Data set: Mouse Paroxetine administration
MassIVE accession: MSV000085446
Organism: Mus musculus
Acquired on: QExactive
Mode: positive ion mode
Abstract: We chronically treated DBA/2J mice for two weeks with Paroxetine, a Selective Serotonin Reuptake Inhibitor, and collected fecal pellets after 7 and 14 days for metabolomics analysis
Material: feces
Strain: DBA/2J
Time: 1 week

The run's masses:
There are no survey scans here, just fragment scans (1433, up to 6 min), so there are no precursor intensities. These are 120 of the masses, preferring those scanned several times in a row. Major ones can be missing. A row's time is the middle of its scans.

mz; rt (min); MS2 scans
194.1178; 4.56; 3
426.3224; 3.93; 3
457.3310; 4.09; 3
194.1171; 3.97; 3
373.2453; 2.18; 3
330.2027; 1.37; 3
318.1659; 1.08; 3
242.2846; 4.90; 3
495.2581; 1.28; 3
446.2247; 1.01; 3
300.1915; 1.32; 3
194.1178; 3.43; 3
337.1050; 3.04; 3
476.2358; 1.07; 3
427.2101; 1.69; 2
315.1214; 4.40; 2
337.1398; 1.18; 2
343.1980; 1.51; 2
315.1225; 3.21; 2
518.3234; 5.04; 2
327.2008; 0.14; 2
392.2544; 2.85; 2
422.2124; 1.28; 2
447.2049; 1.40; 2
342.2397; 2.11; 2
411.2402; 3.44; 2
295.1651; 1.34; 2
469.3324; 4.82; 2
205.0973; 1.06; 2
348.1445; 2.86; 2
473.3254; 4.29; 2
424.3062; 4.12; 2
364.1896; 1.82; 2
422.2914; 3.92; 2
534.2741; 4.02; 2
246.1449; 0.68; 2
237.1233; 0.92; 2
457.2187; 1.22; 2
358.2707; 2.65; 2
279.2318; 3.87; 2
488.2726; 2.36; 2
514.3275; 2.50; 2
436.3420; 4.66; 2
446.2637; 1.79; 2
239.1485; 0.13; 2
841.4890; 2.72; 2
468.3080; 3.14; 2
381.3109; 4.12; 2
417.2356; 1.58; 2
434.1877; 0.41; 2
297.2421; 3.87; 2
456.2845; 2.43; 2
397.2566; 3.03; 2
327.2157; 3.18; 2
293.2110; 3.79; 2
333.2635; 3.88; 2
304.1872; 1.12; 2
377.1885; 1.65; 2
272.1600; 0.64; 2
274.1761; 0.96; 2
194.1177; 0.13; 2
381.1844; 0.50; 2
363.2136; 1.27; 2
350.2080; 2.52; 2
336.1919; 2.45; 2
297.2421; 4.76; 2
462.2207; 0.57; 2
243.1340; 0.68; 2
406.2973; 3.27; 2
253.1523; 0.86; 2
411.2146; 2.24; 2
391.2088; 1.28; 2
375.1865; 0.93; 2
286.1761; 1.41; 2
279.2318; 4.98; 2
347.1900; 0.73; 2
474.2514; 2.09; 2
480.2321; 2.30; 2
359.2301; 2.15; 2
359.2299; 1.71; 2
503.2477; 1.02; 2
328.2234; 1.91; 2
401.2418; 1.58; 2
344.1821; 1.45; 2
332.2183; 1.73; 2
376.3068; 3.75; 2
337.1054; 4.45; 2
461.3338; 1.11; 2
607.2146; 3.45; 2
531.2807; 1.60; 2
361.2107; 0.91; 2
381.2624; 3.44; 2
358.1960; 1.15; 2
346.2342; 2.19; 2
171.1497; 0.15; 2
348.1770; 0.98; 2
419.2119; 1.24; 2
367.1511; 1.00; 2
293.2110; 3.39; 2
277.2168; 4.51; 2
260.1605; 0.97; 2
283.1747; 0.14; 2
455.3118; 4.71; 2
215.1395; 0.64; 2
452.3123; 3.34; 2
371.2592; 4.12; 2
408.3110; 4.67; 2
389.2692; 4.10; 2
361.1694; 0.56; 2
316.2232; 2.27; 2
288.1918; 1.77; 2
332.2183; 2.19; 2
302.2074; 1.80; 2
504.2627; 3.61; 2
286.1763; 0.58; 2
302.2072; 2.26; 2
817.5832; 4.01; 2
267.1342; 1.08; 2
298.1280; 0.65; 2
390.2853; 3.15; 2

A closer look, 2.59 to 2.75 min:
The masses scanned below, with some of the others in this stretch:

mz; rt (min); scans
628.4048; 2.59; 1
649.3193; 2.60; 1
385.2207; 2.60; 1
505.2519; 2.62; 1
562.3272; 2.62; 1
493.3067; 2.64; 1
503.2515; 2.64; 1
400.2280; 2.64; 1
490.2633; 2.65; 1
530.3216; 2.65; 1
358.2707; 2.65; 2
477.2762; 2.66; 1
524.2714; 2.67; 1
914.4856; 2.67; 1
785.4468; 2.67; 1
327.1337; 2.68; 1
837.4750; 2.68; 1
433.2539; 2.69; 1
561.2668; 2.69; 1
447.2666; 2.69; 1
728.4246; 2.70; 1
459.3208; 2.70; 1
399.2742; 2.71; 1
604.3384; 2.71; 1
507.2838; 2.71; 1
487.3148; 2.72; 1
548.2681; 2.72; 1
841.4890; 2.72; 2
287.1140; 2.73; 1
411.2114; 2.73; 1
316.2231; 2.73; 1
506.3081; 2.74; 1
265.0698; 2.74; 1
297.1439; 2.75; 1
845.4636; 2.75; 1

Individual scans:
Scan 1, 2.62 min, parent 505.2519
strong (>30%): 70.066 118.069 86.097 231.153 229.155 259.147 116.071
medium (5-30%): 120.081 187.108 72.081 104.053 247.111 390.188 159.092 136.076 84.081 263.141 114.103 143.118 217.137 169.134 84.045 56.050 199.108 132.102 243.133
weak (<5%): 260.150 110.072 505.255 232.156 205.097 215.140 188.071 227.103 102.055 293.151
By mass alone: 159.092 C10H11N2+, 116.071 C5H10NO2+, 114.103 C5H12N3+, 86.097 C5H12N+, 84.081 C5H10N+, 84.045 C4H6NO+, 72.081 C4H10N+, 70.066 C4H8N+, 56.050 C3H6N+. Possible markers: 86.097 (leucine or isoleucine immonium), 70.066 (proline immonium). Tentative formulas, best first: C30H37N2O3S+ 0.09. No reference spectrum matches.

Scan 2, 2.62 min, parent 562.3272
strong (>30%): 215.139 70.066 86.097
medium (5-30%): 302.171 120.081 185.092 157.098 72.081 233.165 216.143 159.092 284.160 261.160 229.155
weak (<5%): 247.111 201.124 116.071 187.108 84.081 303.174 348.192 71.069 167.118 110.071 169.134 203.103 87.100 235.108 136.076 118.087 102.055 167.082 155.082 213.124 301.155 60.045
By mass alone: 159.092 C10H11N2+, 157.098 C7H13N2O2+, 86.097 C5H12N+, 72.081 C4H10N+, 70.066 C4H8N+. Possible markers: 86.097 (leucine or isoleucine immonium), 70.066 (proline immonium). Tentative formulas, best first: C33H44N3O5+ 0.12. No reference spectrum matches.

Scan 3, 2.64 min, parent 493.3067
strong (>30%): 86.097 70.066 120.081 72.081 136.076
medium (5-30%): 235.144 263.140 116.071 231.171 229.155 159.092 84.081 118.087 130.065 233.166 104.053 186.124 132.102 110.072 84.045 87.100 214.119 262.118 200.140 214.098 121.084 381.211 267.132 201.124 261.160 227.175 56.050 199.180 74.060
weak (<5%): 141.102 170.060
By mass alone: 159.092 C10H11N2+, 136.076 C8H10NO+, 130.065 C9H8N+, 118.087 C5H12NO2+, 116.071 C5H10NO2+, 86.097 C5H12N+, 84.081 C5H10N+, 84.045 C4H6NO+, 74.060 C3H8NO+, 72.081 C4H10N+, 70.066 C4H8N+, 56.050 C3H6N+. Possible markers: 159.092 (tryptophan immonium), 136.076 (tyrosine immonium), 86.097 (leucine or isoleucine immonium). Tentative formulas, best first: C30H41N2O4+ 0.46. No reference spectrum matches.

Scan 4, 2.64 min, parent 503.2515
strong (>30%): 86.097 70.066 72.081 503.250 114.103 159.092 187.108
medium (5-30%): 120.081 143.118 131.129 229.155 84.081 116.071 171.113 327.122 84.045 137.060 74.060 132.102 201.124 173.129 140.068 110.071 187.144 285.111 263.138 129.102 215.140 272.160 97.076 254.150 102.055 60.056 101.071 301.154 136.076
Likely formula C25H34N4O7 ([M+H]+, ion C25H35N4O7+). This scan alone may not settle the call. Confidence 0.85.
Peak assignments: 70.066 = C4H8N+ | 72.081 = C4H10N+ | 74.060 = C3H8NO+ | 84.045 = C4H6NO+ | 84.081 = C5H10N+ | 86.097 = C5H12N+ | 97.076 = C5H9N2+ | 101.071 = C4H9N2O+ | 102.055 = C4H8NO2+ | 110.071 = C5H8N3+ | 114.103 = C5H12N3+ | 116.071 = C5H10NO2+ | 129.102 = C6H13N2O+ | 131.129 = C5H15N4+ | 132.102 = C6H14NO2+ | 136.076 = C8H10NO+ | 137.060 = C8H9O2+ | 143.118 = C7H15N2O+ | 159.092 = C10H11N2+ | 171.113 = C8H15N2O2+ | 173.129 = C8H17N2O2+ | 187.108 = C8H15N2O3+ | 187.144 = C9H19N2O2+ | 201.124 = C9H17N2O3+ | 215.140 = C10H19N2O3+ | 229.155 = C11H21N2O3+ | 254.150 = C12H20N3O3+ | 263.138 = C14H19N2O3+ | 272.160 = C12H22N3O4+ | 301.154 = C17H21N2O3+ | 503.250 = C25H35N4O7+ (precursor)

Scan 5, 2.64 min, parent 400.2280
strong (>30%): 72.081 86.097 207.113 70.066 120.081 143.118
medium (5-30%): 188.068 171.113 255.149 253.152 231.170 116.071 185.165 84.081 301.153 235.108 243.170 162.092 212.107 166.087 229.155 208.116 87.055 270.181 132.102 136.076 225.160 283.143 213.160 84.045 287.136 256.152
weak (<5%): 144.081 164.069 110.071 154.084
By mass alone: 143.118 C7H15N2O+, 136.076 C8H10NO+, 132.102 C6H14NO2+, 116.071 C5H10NO2+, 87.055 C3H7N2O+, 86.097 C5H12N+, 84.081 C5H10N+, 84.045 C4H6NO+, 72.081 C4H10N+, 70.066 C4H8N+. Possible markers: 86.097 (leucine or isoleucine immonium), 70.066 (proline immonium). No formula scored well. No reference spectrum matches.

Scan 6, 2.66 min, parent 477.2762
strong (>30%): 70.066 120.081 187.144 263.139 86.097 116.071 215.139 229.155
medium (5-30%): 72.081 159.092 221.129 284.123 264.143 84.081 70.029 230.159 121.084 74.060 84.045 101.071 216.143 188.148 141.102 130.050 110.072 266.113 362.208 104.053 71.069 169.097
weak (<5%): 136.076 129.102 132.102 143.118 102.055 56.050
By mass alone: 159.092 C10H11N2+, 130.050 C5H8NO3+, 116.071 C5H10NO2+, 101.071 C4H9N2O+, 86.097 C5H12N+, 84.081 C5H10N+, 84.045 C4H6NO+, 74.060 C3H8NO+, 72.081 C4H10N+, 70.066 C4H8N+, 70.029 C3H4NO+. Possible markers: 159.092 (tryptophan immonium), 86.097 (leucine or isoleucine immonium), 70.066 (proline immonium). No formula scored well. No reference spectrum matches.

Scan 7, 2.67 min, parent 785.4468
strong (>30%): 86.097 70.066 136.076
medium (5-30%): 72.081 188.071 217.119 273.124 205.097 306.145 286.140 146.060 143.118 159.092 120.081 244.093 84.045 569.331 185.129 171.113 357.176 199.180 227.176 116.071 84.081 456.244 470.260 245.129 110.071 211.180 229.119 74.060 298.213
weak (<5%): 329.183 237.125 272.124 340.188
By mass alone: 159.092 C10H11N2+, 116.071 C5H10NO2+, 110.071 C5H8N3+, 86.097 C5H12N+, 84.081 C5H10N+, 84.045 C4H6NO+, 74.060 C3H8NO+, 72.081 C4H10N+, 70.066 C4H8N+. Possible markers: 86.097 (leucine or isoleucine immonium), 70.066 (proline immonium). No formula scored well. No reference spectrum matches.

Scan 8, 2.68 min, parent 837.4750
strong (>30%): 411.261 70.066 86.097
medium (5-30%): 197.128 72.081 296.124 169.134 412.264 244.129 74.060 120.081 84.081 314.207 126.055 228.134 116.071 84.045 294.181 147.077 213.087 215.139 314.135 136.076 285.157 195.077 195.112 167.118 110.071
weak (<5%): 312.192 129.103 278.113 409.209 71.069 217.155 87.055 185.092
Tentative composition C39H65N8O12+. Confidence 0.56.
Peak assignments: 70.066 = C4H8N+ | 72.081 = C4H10N+ | 74.060 = C3H8NO+ | 84.045 = C4H6NO+ | 84.081 = C5H10N+ | 86.097 = C5H12N+ | 110.071 = C5H8N3+ | 116.071 = C5H10NO2+ | 126.055 = C6H8NO2+ | 136.076 = C8H10NO+ | 147.077 = C5H11N2O3+ | 167.118 = C9H15N2O+ | 169.134 = C9H17N2O+ | 195.077 = C9H11N2O3+ | 195.112 = C10H15N2O2+ | 197.128 = C10H17N2O2+ | 213.087 = C9H13N2O4+ | 215.139 = C10H19N2O3+ | 228.134 = C10H18N3O3+ | 244.129 = C10H18N3O4+ | 294.181 = C15H24N3O3+ | 314.207 = C15H28N3O4+

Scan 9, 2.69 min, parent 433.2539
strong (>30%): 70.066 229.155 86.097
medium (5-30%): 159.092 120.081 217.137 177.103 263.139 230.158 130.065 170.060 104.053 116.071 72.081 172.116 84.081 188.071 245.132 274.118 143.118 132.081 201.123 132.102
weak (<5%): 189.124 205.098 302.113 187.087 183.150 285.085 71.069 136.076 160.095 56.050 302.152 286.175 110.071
By mass alone: 159.092 C10H11N2+, 132.081 C9H10N+, 130.065 C9H8N+, 116.071 C5H10NO2+, 86.097 C5H12N+, 84.081 C5H10N+, 72.081 C4H10N+, 70.066 C4H8N+. Possible markers: 159.092 (tryptophan immonium), 86.097 (leucine or isoleucine immonium), 70.066 (proline immonium). No formula scored well. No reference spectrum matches.

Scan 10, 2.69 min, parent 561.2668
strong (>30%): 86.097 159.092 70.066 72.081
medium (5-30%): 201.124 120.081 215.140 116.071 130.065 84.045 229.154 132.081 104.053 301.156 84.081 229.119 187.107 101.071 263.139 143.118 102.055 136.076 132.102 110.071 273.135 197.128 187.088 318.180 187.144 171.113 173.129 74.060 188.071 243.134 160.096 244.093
By mass alone: 159.092 C10H11N2+, 143.118 C7H15N2O+, 136.076 C8H10NO+, 132.102 C6H14NO2+, 132.081 C9H10N+, 130.065 C9H8N+, 116.071 C5H10NO2+, 110.071 C5H8N3+, 102.055 C4H8NO2+, 101.071 C4H9N2O+, 86.097 C5H12N+, 84.081 C5H10N+, 84.045 C4H6NO+, 74.060 C3H8NO+, 72.081 C4H10N+, 70.066 C4H8N+. Possible markers: 159.092 (tryptophan immonium), 130.065 (indole methylene), 86.097 (leucine or isoleucine immonium). Tentative formulas, best first: C25H41N2O12+ 0.28. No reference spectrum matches.

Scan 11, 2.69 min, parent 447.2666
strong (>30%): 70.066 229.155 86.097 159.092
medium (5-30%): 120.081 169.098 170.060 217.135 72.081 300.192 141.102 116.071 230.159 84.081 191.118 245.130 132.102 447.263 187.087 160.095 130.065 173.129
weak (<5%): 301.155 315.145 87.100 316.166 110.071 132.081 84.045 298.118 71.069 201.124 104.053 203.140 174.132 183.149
By mass alone: 169.098 C8H13N2O2+, 159.092 C10H11N2+, 141.102 C7H13N2O+, 132.102 C6H14NO2+, 130.065 C9H8N+, 116.071 C5H10NO2+, 86.097 C5H12N+, 84.081 C5H10N+, 72.081 C4H10N+, 70.066 C4H8N+. Possible markers: 159.092 (tryptophan immonium), 86.097 (leucine or isoleucine immonium), 70.066 (proline immonium). Tentative formulas, best first: C25H39N2O3S+ 0.17. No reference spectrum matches.

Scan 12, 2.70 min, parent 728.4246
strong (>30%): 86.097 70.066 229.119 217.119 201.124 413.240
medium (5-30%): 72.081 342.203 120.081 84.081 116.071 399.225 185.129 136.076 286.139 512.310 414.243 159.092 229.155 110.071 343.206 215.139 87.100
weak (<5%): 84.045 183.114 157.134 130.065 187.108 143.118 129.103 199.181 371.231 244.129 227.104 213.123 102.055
By mass alone: 159.092 C10H11N2+, 116.071 C5H10NO2+, 110.071 C5H8N3+, 86.097 C5H12N+, 84.081 C5H10N+, 72.081 C4H10N+, 70.066 C4H8N+. Possible markers: 86.097 (leucine or isoleucine immonium), 70.066 (proline immonium). No formula scored well. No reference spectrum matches.

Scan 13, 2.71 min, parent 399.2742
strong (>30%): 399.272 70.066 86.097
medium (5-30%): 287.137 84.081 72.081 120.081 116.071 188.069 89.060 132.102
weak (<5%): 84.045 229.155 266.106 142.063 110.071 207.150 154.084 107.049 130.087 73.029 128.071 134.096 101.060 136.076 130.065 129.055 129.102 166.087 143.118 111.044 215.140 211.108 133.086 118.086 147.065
By mass alone: 166.087 C9H12NO2+, 136.076 C8H10NO+, 134.096 C9H12N+, 130.087 C6H12NO2+, 130.065 C9H8N+, 129.102 C6H13N2O+, 128.071 C6H10NO2+, 116.071 C5H10NO2+, 111.044 C6H7O2+, 110.071 C5H8N3+, 107.049 C7H7O+, 89.060 C4H9O2+, 86.097 C5H12N+, 84.081 C5H10N+, 84.045 C4H6NO+, 73.029 C3H5O2+, 72.081 C4H10N+, 70.066 C4H8N+. Possible markers: 86.097 (leucine or isoleucine immonium), 84.081 (lysine or pipecolate immonium), 70.066 (proline immonium). No formula scored well. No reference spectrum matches.

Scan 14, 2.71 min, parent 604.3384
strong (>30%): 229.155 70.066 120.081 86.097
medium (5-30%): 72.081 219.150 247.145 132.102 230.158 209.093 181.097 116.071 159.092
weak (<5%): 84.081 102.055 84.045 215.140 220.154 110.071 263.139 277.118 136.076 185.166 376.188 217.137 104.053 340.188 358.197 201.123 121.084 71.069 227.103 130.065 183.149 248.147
Likely formula C30H45N5O8 ([M+H]+, ion C30H46N5O8+). Confidence 0.89. Likely class: Polypeptides.
Peak assignments: 70.066 = C4H8N+ | 72.081 = C4H10N+ | 84.045 = C4H6NO+ | 84.081 = C5H10N+ | 86.097 = C5H12N+ | 102.055 = C4H8NO2+ | 116.071 = C5H10NO2+ | 132.102 = C6H14NO2+ | 159.092 = C10H11N2+ | 181.097 = C9H13N2O2+ | 209.093 = C10H13N2O3+ | 215.140 = C10H19N2O3+ | 219.150 = C13H19N2O+ | 229.155 = C11H21N2O3+ | 247.145 = C14H19N2O2+

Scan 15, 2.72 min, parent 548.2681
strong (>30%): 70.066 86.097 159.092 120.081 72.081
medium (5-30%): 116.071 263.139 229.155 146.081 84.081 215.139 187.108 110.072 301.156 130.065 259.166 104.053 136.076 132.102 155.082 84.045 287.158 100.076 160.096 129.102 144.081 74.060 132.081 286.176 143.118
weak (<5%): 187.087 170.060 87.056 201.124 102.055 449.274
By mass alone: 159.092 C10H11N2+, 146.081 C6H12NO3+, 144.081 C10H10N+, 136.076 C8H10NO+, 132.081 C9H10N+, 130.065 C9H8N+, 129.102 C6H13N2O+, 116.071 C5H10NO2+, 100.076 C5H10NO+, 86.097 C5H12N+, 84.081 C5H10N+, 84.045 C4H6NO+, 74.060 C3H8NO+, 72.081 C4H10N+, 70.066 C4H8N+. Possible markers: 159.092 (tryptophan immonium), 86.097 (leucine or isoleucine immonium), 70.066 (proline immonium). No formula scored well. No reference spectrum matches.

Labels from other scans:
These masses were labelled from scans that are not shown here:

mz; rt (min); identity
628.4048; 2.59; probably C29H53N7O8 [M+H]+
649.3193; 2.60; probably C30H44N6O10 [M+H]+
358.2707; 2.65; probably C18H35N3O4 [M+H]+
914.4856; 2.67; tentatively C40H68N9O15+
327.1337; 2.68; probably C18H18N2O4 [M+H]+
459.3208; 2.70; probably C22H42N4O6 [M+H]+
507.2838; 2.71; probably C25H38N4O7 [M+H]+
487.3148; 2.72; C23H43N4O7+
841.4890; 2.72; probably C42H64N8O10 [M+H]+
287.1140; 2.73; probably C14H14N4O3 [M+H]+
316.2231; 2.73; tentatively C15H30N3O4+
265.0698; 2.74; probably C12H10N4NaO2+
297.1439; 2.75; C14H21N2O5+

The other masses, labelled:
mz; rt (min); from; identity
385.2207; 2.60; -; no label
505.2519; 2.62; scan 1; no label
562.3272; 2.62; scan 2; no label
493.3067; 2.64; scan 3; no label
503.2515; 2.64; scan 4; probably C25H34N4O7 [M+H]+
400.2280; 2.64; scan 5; no label
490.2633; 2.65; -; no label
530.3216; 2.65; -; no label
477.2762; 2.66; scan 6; no label
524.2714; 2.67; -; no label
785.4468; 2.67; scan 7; no label
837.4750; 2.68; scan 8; tentatively C39H65N8O12+
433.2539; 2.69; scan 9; no label
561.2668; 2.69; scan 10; no label
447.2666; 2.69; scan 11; no label
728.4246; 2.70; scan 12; no label
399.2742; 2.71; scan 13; no label
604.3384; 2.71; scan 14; probably C30H45N5O8 [M+H]+
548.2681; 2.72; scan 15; no label
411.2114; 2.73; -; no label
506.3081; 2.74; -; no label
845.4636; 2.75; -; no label